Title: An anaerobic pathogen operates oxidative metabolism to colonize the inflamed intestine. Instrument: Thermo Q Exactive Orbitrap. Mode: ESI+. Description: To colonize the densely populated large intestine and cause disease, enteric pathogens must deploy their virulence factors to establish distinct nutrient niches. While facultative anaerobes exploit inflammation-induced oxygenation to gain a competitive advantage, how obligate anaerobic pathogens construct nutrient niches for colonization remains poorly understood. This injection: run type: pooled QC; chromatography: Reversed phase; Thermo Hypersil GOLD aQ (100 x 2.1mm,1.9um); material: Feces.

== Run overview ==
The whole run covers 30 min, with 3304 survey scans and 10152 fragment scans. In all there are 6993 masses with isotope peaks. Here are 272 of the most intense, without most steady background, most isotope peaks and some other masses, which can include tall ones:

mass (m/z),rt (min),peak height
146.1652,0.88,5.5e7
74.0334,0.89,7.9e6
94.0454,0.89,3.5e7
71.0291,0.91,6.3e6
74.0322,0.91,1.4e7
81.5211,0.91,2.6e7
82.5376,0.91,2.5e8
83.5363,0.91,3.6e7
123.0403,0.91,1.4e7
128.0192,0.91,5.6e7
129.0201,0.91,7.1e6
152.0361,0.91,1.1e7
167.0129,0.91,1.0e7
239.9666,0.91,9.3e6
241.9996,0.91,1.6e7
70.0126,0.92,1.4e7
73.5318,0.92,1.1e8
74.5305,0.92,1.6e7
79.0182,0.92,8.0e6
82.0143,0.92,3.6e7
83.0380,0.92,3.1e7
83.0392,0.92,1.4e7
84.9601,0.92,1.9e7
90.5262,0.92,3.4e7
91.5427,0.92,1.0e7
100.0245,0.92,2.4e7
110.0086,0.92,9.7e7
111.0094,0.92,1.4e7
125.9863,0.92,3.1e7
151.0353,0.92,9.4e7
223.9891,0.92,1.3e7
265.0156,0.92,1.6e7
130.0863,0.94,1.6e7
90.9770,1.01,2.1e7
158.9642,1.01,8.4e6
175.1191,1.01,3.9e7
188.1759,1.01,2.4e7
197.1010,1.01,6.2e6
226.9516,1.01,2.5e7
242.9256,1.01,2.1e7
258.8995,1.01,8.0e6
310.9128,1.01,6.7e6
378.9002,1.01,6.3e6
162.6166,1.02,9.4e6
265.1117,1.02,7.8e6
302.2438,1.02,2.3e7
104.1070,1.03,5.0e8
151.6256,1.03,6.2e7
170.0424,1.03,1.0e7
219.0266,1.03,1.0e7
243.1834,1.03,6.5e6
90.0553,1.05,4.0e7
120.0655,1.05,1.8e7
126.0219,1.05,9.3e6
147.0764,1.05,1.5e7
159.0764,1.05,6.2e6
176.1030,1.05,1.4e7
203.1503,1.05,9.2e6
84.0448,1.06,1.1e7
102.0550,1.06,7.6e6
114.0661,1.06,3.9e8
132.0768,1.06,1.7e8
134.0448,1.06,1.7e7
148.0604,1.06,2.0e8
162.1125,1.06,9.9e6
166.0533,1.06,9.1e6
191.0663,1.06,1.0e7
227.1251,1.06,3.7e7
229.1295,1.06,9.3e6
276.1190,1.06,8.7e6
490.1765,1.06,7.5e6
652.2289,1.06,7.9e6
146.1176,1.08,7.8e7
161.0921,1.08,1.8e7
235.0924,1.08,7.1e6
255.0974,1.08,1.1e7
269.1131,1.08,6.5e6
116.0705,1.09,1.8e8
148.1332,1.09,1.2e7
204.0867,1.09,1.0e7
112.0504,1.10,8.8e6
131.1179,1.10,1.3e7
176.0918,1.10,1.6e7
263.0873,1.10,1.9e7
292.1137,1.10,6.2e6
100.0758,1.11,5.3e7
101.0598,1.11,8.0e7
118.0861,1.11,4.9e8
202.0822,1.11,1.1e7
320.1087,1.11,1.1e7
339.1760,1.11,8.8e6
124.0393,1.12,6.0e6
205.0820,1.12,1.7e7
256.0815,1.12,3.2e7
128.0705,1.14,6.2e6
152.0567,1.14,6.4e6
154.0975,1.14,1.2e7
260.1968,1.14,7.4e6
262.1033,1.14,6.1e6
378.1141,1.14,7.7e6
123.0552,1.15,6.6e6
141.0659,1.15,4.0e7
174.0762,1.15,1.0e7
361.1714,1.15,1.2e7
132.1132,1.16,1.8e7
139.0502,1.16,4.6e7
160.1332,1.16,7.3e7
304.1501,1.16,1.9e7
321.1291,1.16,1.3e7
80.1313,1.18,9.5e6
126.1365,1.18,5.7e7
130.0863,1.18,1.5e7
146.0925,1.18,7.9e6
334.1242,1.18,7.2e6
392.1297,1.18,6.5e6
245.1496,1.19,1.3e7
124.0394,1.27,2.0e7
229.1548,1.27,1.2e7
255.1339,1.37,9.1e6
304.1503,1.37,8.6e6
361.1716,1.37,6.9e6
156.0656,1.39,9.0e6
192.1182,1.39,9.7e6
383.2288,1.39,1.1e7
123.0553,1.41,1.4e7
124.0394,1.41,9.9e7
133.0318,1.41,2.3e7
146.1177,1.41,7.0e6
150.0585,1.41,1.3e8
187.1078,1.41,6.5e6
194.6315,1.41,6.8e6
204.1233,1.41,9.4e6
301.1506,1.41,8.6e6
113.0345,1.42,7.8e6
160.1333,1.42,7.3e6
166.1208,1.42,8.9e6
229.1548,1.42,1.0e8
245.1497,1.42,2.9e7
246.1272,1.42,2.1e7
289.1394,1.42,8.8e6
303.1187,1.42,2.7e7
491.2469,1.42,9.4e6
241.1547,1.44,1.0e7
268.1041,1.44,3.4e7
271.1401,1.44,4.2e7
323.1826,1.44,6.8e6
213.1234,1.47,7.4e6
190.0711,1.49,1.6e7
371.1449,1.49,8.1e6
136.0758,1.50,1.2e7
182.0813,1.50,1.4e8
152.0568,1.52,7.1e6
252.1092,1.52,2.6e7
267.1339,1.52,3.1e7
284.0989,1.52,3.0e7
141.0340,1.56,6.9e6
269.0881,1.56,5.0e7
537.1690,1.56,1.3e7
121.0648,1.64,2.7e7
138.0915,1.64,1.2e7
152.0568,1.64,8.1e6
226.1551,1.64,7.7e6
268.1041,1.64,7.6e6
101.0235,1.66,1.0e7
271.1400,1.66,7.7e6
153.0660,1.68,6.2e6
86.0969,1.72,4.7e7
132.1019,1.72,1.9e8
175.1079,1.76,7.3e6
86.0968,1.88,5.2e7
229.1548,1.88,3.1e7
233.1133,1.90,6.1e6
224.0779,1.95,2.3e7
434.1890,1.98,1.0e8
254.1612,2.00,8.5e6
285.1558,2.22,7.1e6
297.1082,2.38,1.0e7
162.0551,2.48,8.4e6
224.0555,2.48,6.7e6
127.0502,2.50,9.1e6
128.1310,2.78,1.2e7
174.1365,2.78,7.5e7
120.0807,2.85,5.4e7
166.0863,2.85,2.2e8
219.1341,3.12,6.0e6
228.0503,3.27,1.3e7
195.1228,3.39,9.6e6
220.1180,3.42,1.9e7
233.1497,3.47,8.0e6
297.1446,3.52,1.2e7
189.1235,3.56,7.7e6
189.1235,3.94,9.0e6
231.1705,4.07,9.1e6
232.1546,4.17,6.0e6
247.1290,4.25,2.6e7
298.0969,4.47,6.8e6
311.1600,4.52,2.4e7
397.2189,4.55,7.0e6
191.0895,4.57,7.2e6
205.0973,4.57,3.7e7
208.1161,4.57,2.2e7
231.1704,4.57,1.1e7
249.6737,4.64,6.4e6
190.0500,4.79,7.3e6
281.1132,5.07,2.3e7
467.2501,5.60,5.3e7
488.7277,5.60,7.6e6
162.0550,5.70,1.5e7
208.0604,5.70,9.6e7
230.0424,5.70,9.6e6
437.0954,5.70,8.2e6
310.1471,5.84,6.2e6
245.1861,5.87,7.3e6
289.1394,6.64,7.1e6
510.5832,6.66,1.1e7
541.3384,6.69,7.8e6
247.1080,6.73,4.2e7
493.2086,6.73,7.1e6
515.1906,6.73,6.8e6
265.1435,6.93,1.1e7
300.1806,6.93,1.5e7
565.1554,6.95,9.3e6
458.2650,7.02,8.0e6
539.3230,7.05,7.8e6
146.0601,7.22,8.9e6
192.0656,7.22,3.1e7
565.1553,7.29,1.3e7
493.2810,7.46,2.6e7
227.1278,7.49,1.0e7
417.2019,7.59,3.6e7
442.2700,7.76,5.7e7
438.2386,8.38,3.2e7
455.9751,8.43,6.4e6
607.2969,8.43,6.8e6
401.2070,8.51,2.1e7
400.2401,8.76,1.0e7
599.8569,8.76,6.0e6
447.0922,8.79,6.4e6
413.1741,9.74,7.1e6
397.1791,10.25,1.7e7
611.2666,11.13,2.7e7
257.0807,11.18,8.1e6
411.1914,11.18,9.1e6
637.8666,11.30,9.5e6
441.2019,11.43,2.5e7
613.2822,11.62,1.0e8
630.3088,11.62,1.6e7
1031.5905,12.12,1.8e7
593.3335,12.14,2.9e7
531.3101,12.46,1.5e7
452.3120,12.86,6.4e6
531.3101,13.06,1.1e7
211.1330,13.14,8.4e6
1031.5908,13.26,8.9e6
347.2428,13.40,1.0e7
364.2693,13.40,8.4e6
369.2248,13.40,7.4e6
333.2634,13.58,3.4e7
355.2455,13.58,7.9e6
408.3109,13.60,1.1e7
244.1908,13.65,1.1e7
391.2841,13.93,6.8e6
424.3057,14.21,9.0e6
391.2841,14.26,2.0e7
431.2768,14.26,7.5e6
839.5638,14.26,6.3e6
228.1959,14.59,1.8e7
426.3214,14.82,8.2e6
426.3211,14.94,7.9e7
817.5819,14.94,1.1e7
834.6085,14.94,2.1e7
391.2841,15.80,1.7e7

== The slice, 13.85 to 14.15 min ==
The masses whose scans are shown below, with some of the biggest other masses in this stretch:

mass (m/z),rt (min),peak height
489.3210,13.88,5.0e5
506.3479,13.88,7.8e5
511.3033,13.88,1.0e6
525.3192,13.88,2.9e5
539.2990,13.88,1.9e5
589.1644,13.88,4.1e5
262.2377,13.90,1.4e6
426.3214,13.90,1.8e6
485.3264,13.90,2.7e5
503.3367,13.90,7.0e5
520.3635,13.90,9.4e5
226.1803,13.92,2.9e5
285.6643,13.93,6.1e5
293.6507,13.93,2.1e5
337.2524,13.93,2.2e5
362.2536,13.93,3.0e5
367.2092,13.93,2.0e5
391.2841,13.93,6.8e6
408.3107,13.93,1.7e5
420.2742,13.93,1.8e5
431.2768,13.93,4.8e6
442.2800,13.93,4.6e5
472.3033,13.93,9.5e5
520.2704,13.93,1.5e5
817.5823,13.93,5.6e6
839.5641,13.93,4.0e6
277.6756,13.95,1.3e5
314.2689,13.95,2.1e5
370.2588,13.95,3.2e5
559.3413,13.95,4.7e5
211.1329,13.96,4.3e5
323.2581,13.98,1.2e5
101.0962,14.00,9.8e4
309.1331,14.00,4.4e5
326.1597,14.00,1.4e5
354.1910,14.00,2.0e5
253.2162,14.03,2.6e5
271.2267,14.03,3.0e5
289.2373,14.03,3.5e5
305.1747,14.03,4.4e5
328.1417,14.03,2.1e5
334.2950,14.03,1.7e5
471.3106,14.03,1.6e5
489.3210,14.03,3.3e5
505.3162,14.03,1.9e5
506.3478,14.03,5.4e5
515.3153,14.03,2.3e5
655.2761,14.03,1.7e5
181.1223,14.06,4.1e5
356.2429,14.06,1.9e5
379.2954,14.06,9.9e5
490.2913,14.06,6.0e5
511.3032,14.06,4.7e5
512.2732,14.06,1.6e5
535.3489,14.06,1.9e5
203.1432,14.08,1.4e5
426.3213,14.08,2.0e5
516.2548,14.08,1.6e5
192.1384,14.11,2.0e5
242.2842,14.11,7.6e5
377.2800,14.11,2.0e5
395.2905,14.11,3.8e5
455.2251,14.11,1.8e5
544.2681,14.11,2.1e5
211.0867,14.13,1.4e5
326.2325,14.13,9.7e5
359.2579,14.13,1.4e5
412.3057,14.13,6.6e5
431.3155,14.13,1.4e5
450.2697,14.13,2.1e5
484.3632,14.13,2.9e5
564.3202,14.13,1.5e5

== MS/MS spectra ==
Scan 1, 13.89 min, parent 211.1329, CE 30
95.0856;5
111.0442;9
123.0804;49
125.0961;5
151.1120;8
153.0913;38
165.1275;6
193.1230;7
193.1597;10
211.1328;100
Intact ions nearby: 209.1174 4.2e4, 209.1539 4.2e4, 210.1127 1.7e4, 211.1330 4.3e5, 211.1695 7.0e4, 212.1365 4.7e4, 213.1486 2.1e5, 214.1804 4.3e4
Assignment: Composition C12H19O3+; not identified further. (p = 1.00).
Peak assignments:
  95.0856: C7H11+ loss of C5H8O3
  111.0442: C6H7O2+ loss of C6H12O
  123.0804: C8H11O+ loss of C4H8O2
  125.0961: C8H13O+ loss of C4H6O2
  151.1120: C10H15O+ loss of C2H4O2
  153.0913: C9H13O2+ loss of C3H6O
  165.1275: C11H17O+ loss of CH2O2
  193.1230: C12H17O2+ loss of H2O
  211.1328: precursor

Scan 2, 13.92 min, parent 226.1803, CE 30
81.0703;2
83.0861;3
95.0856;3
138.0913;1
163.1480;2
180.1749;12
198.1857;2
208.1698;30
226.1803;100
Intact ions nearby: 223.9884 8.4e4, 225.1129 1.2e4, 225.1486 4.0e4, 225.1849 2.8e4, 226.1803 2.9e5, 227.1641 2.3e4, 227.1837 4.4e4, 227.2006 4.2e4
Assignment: Composition C13H24NO2+; not identified further. (p = 0.99).
Peak assignments:
  81.0703: C6H9+ loss of C7H15NO2
  83.0861: C6H11+ loss of C7H13NO2
  95.0856: C7H11+ loss of C6H13NO2
  138.0913: C8H12NO+ loss of C5H12O
  163.1480: C12H19+ loss of CH5NO2
  180.1749: C12H22N+ loss of CH2O2
  198.1857: C12H24NO+ loss of CO
  208.1698: C13H22NO+ loss of H2O
  226.1803: precursor

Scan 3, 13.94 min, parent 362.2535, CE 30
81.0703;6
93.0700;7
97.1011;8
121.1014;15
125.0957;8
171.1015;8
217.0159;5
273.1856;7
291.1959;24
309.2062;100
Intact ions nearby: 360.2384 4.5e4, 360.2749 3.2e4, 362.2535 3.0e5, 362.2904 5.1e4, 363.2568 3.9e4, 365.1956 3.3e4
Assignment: Composition C18H36NO6+; not identified further. (p = 0.99).
Peak assignments:
  81.0703: C6H9+
  93.0700: C7H9+
  97.1011: C7H13+
  121.1014: C9H13+
  125.0957: C8H13O+
  171.1015: C9H15O3+ loss of C9H21NO3
  273.1856: C18H25O2+
  291.1959: C18H27O3+
  309.2062: C18H29O4+ loss of 2 H2O + NH3

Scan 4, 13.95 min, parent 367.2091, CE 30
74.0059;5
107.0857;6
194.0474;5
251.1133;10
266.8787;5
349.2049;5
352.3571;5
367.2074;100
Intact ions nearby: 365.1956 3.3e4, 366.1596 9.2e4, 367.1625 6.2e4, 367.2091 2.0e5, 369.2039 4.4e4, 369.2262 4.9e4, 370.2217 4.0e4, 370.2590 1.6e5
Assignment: Composition C18H32NaO6+; not identified further. This ion alone may not settle the call.

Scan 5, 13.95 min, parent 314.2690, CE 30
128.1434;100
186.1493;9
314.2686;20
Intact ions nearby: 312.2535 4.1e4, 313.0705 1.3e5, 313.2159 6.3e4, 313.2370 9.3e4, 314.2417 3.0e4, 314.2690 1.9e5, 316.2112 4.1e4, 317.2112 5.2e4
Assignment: Composition C18H36NO3+; not identified further. (p = 0.99).
Peak assignments:
  128.1434: C8H18N+ loss of C10H18O3
  186.1493: C10H20NO2+ loss of C8H16O
  314.2686: precursor

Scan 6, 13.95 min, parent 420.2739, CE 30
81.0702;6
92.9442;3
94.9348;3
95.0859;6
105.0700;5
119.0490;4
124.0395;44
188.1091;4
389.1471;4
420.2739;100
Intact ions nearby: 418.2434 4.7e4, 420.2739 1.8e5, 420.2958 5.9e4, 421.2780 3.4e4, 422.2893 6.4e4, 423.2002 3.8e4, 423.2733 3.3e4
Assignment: Best ion formula, uncertain: C24H38NO5+. A better scan would help confirm this. (p = 0.70).
Peak assignments:
  81.0702: C6H9+
  95.0859: C7H11+
  105.0700: C8H9+
  119.0490: C8H7O+
  124.0395: C6H6NO2+
  420.2739: precursor

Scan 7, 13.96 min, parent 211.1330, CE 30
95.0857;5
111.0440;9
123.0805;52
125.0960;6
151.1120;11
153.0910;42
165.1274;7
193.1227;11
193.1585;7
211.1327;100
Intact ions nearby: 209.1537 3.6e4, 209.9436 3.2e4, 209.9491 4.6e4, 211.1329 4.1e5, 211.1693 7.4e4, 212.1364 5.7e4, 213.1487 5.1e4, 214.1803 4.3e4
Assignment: Composition C12H19O3+; not identified further. (p = 1.00).
Peak assignments:
  95.0857: C7H11+ loss of C5H8O3
  111.0440: C6H7O2+ loss of C6H12O
  123.0805: C8H11O+ loss of C4H8O2
  125.0960: C8H13O+ loss of C4H6O2
  151.1120: C10H15O+ loss of C2H4O2
  153.0910: C9H13O2+ loss of C3H6O
  165.1274: C11H17O+ loss of CH2O2
  193.1227: C12H17O2+ loss of H2O
  211.1327: precursor

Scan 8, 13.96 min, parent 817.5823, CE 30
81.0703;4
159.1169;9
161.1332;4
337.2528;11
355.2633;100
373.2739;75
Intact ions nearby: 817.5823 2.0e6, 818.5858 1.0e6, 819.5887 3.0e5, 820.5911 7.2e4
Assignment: Composition C48H81O10+; not identified further. (p = 1.00). Class: Steroids and steroid derivatives.
Peak assignments:
  81.0703: C6H9+
  159.1169: C12H15+
  161.1332: C12H17+
  337.2528: C24H33O+
  355.2633: C24H35O2+
  373.2739: C24H37O3+

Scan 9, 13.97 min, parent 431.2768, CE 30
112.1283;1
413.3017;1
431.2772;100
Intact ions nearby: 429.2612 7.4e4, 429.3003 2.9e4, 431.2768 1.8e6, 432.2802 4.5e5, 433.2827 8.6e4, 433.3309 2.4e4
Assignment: Composition C24H40NaO5+; not identified further. This ion alone may not settle the call.

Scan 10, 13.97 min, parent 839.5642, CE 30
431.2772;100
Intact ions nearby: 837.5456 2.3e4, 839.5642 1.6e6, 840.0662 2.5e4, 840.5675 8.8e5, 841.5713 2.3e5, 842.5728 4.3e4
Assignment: Elutes with scan 9, and together they fit one molecule, C24H40O5, as [M+Na]+ there and [2M+Na]+ here. The ion is then C48H80NaO10+.
Peak assignments:
  431.2772: C24H40NaO5+

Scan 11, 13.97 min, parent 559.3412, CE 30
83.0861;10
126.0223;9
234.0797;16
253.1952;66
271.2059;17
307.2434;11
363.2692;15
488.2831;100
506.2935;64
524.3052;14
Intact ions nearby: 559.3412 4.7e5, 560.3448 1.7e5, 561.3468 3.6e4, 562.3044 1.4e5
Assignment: Best ion formula, uncertain: C28H51N2O7S+. (p = 0.51).
Peak assignments:
  83.0861: C6H11+
  126.0223: C2H8NO3S+
  234.0797: C9H16NO4S+
  253.1952: C19H25+
  271.2059: C19H27O+
  363.2692: C26H35O+
  488.2831: C28H42NO4S+
  506.2935: C28H44NO5S+ loss of 2 H2O + NH3
  524.3052: C28H46NO6S+ loss of H2O + NH3

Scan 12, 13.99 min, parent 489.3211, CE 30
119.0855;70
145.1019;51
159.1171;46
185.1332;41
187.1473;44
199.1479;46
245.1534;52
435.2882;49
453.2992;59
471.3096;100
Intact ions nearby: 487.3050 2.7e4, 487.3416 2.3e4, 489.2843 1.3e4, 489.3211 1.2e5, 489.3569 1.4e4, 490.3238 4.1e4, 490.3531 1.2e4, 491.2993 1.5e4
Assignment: Composition C29H45O6+; not identified further. (p = 1.00).
Candidates for C29H44O6 [M+H]+, with the chance of each:
  CC1(C)CCC2(C(=O)O)CCC3=C(CCC4C3(C)CCC3C4(C)CC(O)C(O)C3(C)C(=O)O)C2C1 0.13
  none of these 0.87
Peak assignments:
  119.0855: C9H11+
  145.1019: C11H13+
  159.1171: C12H15+
  185.1332: C14H17+
  187.1473: C14H19+
  199.1479: C15H19+
  245.1534: C16H21O2+
  453.2992: C29H41O4+ loss of 2 H2O
  471.3096: C29H43O5+ loss of H2O

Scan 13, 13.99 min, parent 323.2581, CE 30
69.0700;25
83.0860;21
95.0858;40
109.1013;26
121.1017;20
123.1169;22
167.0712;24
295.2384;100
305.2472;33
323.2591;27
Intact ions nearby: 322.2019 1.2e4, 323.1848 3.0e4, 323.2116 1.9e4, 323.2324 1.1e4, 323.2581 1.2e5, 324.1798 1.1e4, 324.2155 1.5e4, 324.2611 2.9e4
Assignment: Composition C20H35O3+; not identified further. (p = 0.99).
Peak assignments:
  69.0700: C5H9+
  83.0860: C6H11+
  95.0858: C7H11+
  109.1013: C8H13+
  121.1017: C9H13+
  123.1169: C9H15+
  167.0712: C9H11O3+ loss of C11H24
  305.2472: C20H33O2+ loss of H2O
  323.2591: precursor

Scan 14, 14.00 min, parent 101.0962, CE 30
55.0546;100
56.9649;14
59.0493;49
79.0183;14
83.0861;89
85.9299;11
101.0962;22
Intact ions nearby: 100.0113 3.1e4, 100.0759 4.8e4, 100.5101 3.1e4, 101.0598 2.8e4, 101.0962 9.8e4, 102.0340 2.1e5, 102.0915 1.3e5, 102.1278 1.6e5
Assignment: Likely formula C6H12O ([M+H]+, ion C6H13O+). (p = 0.72).
Peak assignments:
  55.0546: C4H7+ loss of C2H6O
  59.0493: C3H7O+ loss of C3H6
  83.0861: C6H11+ loss of H2O
  101.0962: precursor

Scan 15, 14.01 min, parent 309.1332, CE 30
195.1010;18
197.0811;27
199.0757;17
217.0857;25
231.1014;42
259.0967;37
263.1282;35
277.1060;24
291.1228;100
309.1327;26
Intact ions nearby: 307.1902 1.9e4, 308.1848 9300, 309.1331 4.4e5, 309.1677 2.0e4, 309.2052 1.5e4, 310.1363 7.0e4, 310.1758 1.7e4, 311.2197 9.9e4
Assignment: Likely formula C16H20O6 ([M+H]+, ion C16H21O6+). (p = 0.95). Class: Prenol lipids.
Peak assignments:
  195.1010: C11H15O3+ loss of C5H6O3
  197.0811: C10H13O4+ loss of C6H8O2
  199.0757: C13H11O2+
  217.0857: C13H13O3+ loss of C3H8O3
  231.1014: C14H15O3+ loss of C2H6O3
  259.0967: C15H15O4+
  263.1282: C15H19O4+ loss of CH2O2
  291.1228: C16H19O5+ loss of H2O
  309.1327: precursor

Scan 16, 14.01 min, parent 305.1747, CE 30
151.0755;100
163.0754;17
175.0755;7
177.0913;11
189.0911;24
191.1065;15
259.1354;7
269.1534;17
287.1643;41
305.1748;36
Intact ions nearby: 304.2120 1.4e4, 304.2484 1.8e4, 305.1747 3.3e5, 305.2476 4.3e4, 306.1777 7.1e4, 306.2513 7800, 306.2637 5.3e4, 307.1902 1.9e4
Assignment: Composition C18H25O4+; not identified further. (p = 1.00). Class: Benzopyrans.
Peak assignments:
  151.0755: C9H11O2+ loss of C9H14O2
  163.0754: C10H11O2+ loss of C8H14O2
  175.0755: C11H11O2+ loss of C7H14O2
  177.0913: C11H13O2+ loss of C7H12O2
  189.0911: C12H13O2+ loss of C6H12O2
  191.1065: C12H15O2+ loss of C6H10O2
  269.1534: C18H21O2+ loss of 2 H2O
  287.1643: C18H23O3+ loss of H2O
  305.1748: precursor

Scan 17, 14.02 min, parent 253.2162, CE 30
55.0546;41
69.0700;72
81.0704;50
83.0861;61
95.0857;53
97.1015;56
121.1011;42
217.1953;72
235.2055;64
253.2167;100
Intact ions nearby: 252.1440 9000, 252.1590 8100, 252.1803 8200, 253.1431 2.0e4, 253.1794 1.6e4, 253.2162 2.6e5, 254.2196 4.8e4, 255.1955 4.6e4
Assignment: Composition C16H29O2+; not identified further. (p = 1.00). Class: Fatty Acyls.
Peak assignments:
  55.0546: C4H7+ loss of C12H22O2
  69.0700: C5H9+ loss of C11H20O2
  81.0704: C6H9+ loss of C10H20O2
  83.0861: C6H11+ loss of C10H18O2
  95.0857: C7H11+ loss of C9H18O2
  97.1015: C7H13+ loss of C9H16O2
  121.1011: C9H13+ loss of C7H16O2
  217.1953: C16H25+ loss of 2 H2O
  235.2055: C16H27O+ loss of H2O
  253.2167: precursor

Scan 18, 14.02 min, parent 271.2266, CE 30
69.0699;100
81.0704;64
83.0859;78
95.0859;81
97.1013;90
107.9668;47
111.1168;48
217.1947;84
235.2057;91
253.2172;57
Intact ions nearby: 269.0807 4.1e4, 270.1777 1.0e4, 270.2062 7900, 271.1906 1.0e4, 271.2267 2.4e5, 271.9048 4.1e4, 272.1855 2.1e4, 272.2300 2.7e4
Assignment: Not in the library, but it fragments like 12-Hydroxy lauric acid (O=C(O)CCCCCCCCCCCO) offset by +54.0470 = +C4H6. 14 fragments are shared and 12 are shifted. Formula C16H30O3, [M+H]+. Treat the relationship as a lead only.
Peak assignments:
  69.0699: C5H9+
  81.0704: C6H9+ loss of C10H22O3
  83.0859: C6H11+ loss of C10H20O3
  95.0859: C7H11+ loss of C9H20O3
  97.1013: C7H13+ loss of C9H18O3
  111.1168: C8H15+ loss of C8H16O3
  217.1947: C16H25+ loss of 3 H2O
  235.2057: C16H27O+ loss of 2 H2O
  253.2172: C16H29O2+ loss of H2O

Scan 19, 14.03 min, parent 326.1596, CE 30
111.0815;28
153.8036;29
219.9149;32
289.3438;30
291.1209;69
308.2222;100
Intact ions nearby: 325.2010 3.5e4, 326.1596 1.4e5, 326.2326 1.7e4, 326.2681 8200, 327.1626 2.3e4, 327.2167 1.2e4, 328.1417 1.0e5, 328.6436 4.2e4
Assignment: Composition C16H24NO6+; not identified further. This ion alone may not settle the call. Some main peaks are unassigned, so the spectrum may be mixed.

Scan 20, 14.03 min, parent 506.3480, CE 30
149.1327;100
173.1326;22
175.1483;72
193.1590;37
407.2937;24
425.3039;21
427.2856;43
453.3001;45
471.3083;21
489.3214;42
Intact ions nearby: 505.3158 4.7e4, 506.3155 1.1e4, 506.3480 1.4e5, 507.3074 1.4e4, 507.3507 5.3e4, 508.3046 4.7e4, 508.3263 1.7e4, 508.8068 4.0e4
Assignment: Elutes with scan 12, and together they fit one molecule, C29H44O6, as [M+H]+ there and [M+NH4]+ here. The ion is then C29H48NO6+.
Peak assignments:
  149.1327: C11H17+
  173.1326: C13H17+
  175.1483: C13H19+
  193.1590: C13H21O+
  407.2937: C28H39O2+
  427.2856: C27H39O4+
  453.3001: C29H41O4+ loss of 2 H2O + NH3
  489.3214: C29H45O6+ loss of NH3

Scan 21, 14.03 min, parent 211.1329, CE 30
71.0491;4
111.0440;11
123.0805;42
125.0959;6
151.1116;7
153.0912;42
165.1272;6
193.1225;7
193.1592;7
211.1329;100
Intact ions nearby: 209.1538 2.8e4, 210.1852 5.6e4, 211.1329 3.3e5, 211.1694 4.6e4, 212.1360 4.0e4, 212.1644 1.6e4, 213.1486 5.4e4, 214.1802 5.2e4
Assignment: Composition C12H19O3+; not identified further. (p = 1.00).
Peak assignments:
  71.0491: C4H7O+ loss of C8H12O2
  111.0440: C6H7O2+ loss of C6H12O
  123.0805: C8H11O+ loss of C4H8O2
  125.0959: C8H13O+ loss of C4H6O2
  151.1116: C10H15O+ loss of C2H4O2
  153.0912: C9H13O2+ loss of C3H6O
  165.1272: C11H17O+ loss of CH2O2
  193.1225: C12H17O2+ loss of H2O
  211.1329: precursor

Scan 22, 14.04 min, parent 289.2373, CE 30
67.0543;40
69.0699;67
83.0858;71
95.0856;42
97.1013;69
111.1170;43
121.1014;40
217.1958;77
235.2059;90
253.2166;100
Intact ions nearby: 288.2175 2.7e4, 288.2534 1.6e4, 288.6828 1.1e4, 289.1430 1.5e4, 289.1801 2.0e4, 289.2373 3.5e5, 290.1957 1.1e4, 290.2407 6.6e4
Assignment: Likely formula C16H32O4 ([M+H]+, ion C16H33O4+). (p = 0.96). Class: Fatty Acyls.
Candidates for C16H32O4 [M+H]+, with the chance of each:
  10,16-dihydroxyhexadecanoic acid, O=C(O)CCCCCCCCC(O)CCCCCCO 0.13
  9,16-dihydroxy-palmitic acid, O=C(O)CCCCCCCC(O)CCCCCCCO 0.05
  11,16-dihydroxyhexadecanoic acid, O=C(O)CCCCCCCCCC(O)CCCCCO 0.03
  none of these 0.79
Peak assignments:
  67.0543: C5H7+
  69.0699: C5H9+
  83.0858: C6H11+
  95.0856: C7H11+
  97.1013: C7H13+ loss of C9H20O4
  111.1170: C8H15+ loss of C8H18O4
  121.1014: C9H13+
  217.1958: C16H25+
  235.2059: C16H27O+ loss of 3 H2O
  253.2166: C16H29O2+ loss of 2 H2O

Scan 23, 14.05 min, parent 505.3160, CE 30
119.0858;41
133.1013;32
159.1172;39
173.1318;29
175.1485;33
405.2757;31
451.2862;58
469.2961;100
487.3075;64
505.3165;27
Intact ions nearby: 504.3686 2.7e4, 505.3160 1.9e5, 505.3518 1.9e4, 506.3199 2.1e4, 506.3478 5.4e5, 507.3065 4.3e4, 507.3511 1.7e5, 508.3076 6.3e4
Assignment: Likely formula C29H44O7 ([M+H]+, ion C29H45O7+). (p = 0.84).
Peak assignments:
  119.0858: C9H11+
  133.1013: C10H13+
  159.1172: C12H15+
  173.1318: C13H17+
  175.1485: C13H19+
  451.2862: C29H39O4+ loss of 3 H2O
  469.2961: C29H41O5+ loss of 2 H2O
  505.3165: precursor

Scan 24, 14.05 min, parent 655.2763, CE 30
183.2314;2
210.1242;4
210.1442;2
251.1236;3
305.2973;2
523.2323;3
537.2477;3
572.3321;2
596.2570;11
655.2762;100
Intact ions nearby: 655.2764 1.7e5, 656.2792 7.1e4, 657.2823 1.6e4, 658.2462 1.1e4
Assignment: No confident match or formula.

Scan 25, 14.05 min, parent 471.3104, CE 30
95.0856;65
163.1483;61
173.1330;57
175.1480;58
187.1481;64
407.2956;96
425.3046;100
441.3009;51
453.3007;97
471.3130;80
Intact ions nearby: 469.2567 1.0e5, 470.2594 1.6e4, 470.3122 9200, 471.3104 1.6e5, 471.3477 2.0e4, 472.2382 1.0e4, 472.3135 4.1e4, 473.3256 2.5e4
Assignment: Comes out with scan 20, and together they fit one molecule, C29H44O6, as [M+NH4]+ there and [M+H-H2O]+ here. So this ion is probably C29H43O5+.
Peak assignments:
  95.0856: C7H11+
  163.1483: C12H19+
  173.1330: C13H17+
  175.1480: C13H19+
  187.1481: C14H19+
  407.2956: C28H39O2+ loss of CH2O2 + H2O
  425.3046: C28H41O3+ loss of CH2O2
  441.3009: C28H41O4+ loss of CH2O
  453.3007: C29H41O4+ loss of H2O
  471.3130: precursor

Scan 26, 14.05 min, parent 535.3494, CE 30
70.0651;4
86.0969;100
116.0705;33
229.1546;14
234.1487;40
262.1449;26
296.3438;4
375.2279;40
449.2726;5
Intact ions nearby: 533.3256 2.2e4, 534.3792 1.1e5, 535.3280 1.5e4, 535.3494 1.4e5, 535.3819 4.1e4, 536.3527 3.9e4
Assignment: Low-mass fragments fit 116.0705 C5H10NO2+, 86.0969 C5H12N+.

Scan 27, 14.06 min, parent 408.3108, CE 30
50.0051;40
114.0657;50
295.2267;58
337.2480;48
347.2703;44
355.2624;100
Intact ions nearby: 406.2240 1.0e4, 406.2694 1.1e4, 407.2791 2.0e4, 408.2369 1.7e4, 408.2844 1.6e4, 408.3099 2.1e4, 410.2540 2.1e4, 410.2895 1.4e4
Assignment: Likely formula C24H38O4 ([M+NH4]+, ion C24H42NO4+). The spectrum may be mixed.

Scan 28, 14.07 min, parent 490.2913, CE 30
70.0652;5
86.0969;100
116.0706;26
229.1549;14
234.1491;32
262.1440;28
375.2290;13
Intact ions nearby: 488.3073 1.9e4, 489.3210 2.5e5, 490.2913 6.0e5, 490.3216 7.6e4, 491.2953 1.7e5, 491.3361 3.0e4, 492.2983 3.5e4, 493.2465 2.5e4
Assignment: Likely formula C26H39N3O6 ([M+H]+, ion C26H40N3O6+). (p = 0.86). Class: Carboxylic acids and derivatives.
Peak assignments:
  70.0652: C4H8N+
  86.0969: C5H12N+
  116.0706: C5H10NO2+
  229.1549: C11H21N2O3+
  234.1491: C14H20NO2+
  262.1440: C15H20NO3+
  375.2290: C21H31N2O4+ loss of C5H9NO2

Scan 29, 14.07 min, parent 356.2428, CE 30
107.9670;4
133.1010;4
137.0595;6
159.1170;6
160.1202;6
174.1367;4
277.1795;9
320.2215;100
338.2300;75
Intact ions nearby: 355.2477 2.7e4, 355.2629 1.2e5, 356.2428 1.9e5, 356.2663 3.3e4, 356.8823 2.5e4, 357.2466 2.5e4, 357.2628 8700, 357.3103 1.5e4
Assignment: Best ion formula, uncertain: C19H34NO5+. (p = 0.63).
Peak assignments:
  133.1010: C10H13+
  137.0595: C8H9O2+
  159.1170: C12H15+
  277.1795: C17H25O3+
  320.2215: C19H30NO3+ loss of 2 H2O

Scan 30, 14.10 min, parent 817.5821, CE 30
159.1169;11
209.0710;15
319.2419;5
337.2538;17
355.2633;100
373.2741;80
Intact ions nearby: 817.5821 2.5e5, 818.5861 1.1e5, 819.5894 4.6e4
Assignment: Composition C48H81O10+; not identified further. (p = 1.00). Class: Steroids and steroid derivatives.
Peak assignments:
  159.1169: C12H15+
  319.2419: C24H31+
  337.2538: C24H33O+
  355.2633: C24H35O2+
  373.2741: C24H37O3+

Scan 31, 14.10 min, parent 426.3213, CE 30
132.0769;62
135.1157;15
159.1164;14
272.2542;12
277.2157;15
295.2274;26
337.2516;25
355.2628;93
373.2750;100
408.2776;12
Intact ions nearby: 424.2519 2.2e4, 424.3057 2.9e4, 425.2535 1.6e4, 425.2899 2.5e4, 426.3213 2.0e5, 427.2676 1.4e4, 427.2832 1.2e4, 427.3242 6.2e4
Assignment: [M+NH4]+ of C24H40O5; a weak lead is cholic acid, CC(CCC(=O)O)C1CCC2C3C(O)CC4CC(O)CCC4(C)C3CC(O)C12C or something close to it. (p = 0.65). Class: Steroids and steroid derivatives.
Candidates for C24H40O5 [M+NH4]+, with the chance of each:
  cholic acid, CC(CCC(=O)O)C1CCC2C3C(O)CC4CC(O)CCC4(C)C3CC(O)C12C 0.33
  1,3,12-Trihydroxycholan-24-oic acid, CC(CCC(=O)O)C1CCC2C3CCC4CC(O)CC(O)C4(C)C3CC(O)C12C 0.13
  3alpha,11beta,12beta-Trihydroxy-5beta-cholan-24-oic Acid, CC(CCC(=O)O)C1CCC2C3CCC4CC(O)CCC4(C)C3C(O)C(O)C12C 0.08
  avicholic acid, CC(CCC(=O)O)C1C(O)CC2C3C(O)CC4CC(O)CCC4(C)C3CCC21C 0.07
  3a,4b,12a-Trihydroxy-5b-cholanoic acid, CC(CCC(=O)O)C1CCC2C3CCC4C(O)C(O)CCC4(C)C3CC(O)C12C 0.06
  none of these 0.33
Peak assignments:
  159.1164: C12H15+
  277.2157: C18H29O2+ loss of C6H15NO3
  295.2274: C18H31O3+ loss of C6H13NO2
  355.2628: C24H35O2+
  373.2750: C24H37O3+ loss of 2 H2O + NH3

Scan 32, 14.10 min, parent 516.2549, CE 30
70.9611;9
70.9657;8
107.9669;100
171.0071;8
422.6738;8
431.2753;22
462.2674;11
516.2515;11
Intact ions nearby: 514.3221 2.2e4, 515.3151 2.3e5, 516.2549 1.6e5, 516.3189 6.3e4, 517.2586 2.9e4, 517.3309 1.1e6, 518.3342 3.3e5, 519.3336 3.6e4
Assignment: Formula candidates: C30H37F3NOS+, score 0.12.

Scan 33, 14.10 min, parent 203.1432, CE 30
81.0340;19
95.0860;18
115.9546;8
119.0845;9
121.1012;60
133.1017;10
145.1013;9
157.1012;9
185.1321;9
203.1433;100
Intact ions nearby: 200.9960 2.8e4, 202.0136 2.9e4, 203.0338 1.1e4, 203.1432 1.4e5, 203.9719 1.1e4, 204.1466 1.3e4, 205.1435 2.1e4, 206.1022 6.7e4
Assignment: Composition C14H19O+; not identified further. (p = 0.96).
Peak assignments:
  81.0340: C5H5O+ loss of C9H14
  95.0860: C7H11+ loss of C7H8O
  121.1012: C9H13+ loss of C5H6O
  133.1017: C10H13+ loss of C4H6O
  145.1013: C11H13+ loss of C3H6O
  157.1012: C12H13+ loss of C2H6O
  185.1321: C14H17+ loss of H2O
  203.1433: precursor

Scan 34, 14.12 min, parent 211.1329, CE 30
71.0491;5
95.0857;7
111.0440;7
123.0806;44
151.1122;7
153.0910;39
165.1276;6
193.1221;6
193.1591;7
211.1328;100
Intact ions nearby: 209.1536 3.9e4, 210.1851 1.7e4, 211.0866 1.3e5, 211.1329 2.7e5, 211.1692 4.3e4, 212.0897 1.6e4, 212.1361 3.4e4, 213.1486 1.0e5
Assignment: Composition C12H19O3+; not identified further. (p = 1.00).
Peak assignments:
  71.0491: C4H7O+ loss of C8H12O2
  95.0857: C7H11+ loss of C5H8O3
  111.0440: C6H7O2+ loss of C6H12O
  123.0806: C8H11O+ loss of C4H8O2
  151.1122: C10H15O+ loss of C2H4O2
  153.0910: C9H13O2+ loss of C3H6O
  165.1276: C11H17O+ loss of CH2O2
  193.1221: C12H17O2+ loss of H2O
  211.1328: precursor

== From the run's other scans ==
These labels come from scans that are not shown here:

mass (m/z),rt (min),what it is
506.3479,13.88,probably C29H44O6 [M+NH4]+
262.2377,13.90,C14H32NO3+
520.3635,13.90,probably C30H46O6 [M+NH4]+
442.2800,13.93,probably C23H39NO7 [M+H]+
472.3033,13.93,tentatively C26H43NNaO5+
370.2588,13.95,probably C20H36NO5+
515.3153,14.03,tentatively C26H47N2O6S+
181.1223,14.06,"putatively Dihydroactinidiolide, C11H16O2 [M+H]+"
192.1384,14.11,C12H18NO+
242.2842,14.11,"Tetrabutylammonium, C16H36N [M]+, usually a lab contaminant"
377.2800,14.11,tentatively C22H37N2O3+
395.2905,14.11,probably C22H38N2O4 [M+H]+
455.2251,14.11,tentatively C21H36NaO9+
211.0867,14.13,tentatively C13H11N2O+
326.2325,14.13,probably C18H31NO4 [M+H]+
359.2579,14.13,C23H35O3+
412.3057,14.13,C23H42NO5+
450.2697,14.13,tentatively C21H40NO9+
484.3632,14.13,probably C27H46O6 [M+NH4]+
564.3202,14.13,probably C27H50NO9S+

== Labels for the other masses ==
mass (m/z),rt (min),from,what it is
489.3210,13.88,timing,probably [M+H]+ of the molecule that gives 506.3479 (C29H44O6)
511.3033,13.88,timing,probably [M+Na]+ of the molecule that gives 506.3479 (C29H44O6)
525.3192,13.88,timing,probably [M+Na]+ of the molecule that gives 520.3635 (C30H46O6)
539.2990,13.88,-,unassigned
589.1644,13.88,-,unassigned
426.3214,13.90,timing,probably [M+NH4]+ of the molecule that gives 431.2768 (C24H40O5)
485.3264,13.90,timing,probably [M+H-H2O]+ of the molecule that gives 520.3635 (C30H46O6)
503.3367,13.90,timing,probably [M+H]+ of the molecule that gives 520.3635 (C30H46O6)
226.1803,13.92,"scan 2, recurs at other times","C13H24NO2+ (perhaps background, or a peak's tail)"
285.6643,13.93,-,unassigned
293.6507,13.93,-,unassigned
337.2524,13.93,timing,probably an in-source fragment of the molecule that gives 817.5823 (C48H81O10+)
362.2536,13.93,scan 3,C18H36NO6+
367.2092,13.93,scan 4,probably C18H32NaO6+
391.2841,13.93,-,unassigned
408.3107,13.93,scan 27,probably C24H38O4 [M+NH4]+ (the spectrum may be mixed)
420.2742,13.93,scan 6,tentatively C24H38NO5+
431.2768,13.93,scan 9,"probably C24H40NaO5+, which with 426.3214 and 839.5641 fits [M+Na]+ of C24H40O5"
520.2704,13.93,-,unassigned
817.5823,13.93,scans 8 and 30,C48H81O10+
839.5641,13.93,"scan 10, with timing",probably [2M+Na]+ of the molecule that gives 431.2768 (C24H40O5)
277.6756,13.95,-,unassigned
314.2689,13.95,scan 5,C18H36NO3+
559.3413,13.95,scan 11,tentatively C28H51N2O7S+
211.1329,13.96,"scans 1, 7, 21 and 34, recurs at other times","C12H19O3+ (perhaps background, or a peak's tail)"
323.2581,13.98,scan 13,C20H35O3+
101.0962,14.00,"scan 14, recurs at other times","probably C6H12O [M+H]+ (perhaps background, or a peak's tail)"
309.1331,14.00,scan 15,probably C16H20O6 [M+H]+
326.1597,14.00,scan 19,probably C16H24NO6+ (the spectrum may be mixed)
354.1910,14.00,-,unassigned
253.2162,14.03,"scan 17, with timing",probably [M+H-2H2O]+ of the molecule that gives 289.2373 (C16H32O4)
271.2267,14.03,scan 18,probably C16H30O3 [M+H]+
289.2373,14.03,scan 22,probably C16H32O4 [M+H]+
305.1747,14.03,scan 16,C18H25O4+
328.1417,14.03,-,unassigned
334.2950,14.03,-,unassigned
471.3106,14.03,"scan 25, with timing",probably [M+H-H2O]+ of the molecule that gives 506.3478 (C29H44O6)
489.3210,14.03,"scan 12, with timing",probably [M+H]+ of the molecule that gives 506.3478 (C29H44O6)
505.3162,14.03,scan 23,probably C29H44O7 [M+H]+
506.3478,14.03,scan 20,probably C29H44O6 [M+NH4]+
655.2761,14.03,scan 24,unassigned
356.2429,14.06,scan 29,tentatively C19H34NO5+
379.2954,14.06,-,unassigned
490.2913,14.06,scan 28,probably C26H39N3O6 [M+H]+
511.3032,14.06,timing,probably [M+Na]+ of the molecule that gives 506.3478 (C29H44O6)
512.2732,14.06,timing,probably [M+Na]+ of the molecule that gives 490.2913 (C26H39N3O6)
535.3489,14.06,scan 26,unassigned
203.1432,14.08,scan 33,C14H19O+
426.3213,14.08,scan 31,"tentatively cholic acid or an isomer, C24H40O5 [M+NH4]+"
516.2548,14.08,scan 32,unassigned
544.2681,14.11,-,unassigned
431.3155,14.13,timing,probably [M+H-2H2O]+ of the molecule that gives 484.3632 (C27H46O6)

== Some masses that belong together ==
- At 13.88 min, 3 masses probably come from one molecule, C29H44O6: 506.3479 [M+NH4]+, 489.3210 [M+H]+ and 511.3033 [M+Na]+.
- At 13.90 min, 4 masses probably come from one molecule, C30H46O6: 520.3635 [M+NH4]+, 503.3367 [M+H]+, 525.3192 [M+Na]+ and 485.3264 [M+H-H2O]+.
- At 13.93 min, 3 masses probably come from one molecule, C24H40O5: 431.2768 [M+Na]+, 426.3214 [M+NH4]+ and 839.5641 [2M+Na]+.
- At 14.03 min, 4 masses probably come from one molecule, C29H44O6: 506.3478 [M+NH4]+, 489.3210 [M+H]+, 511.3032 [M+Na]+ and 471.3106 [M+H-H2O]+.
- At 14.03 min, 2 masses probably come from one molecule, C16H32O4: 289.2373 [M+H]+ and 253.2162 [M+H-2H2O]+.
- At 14.06 min, 2 masses probably come from one molecule, C26H39N3O6: 490.2913 [M+H]+ and 512.2732 [M+Na]+.
- At 14.13 min, 2 masses probably come from one molecule, C27H46O6: 484.3632 [M+NH4]+ and 431.3155 [M+H-2H2O]+.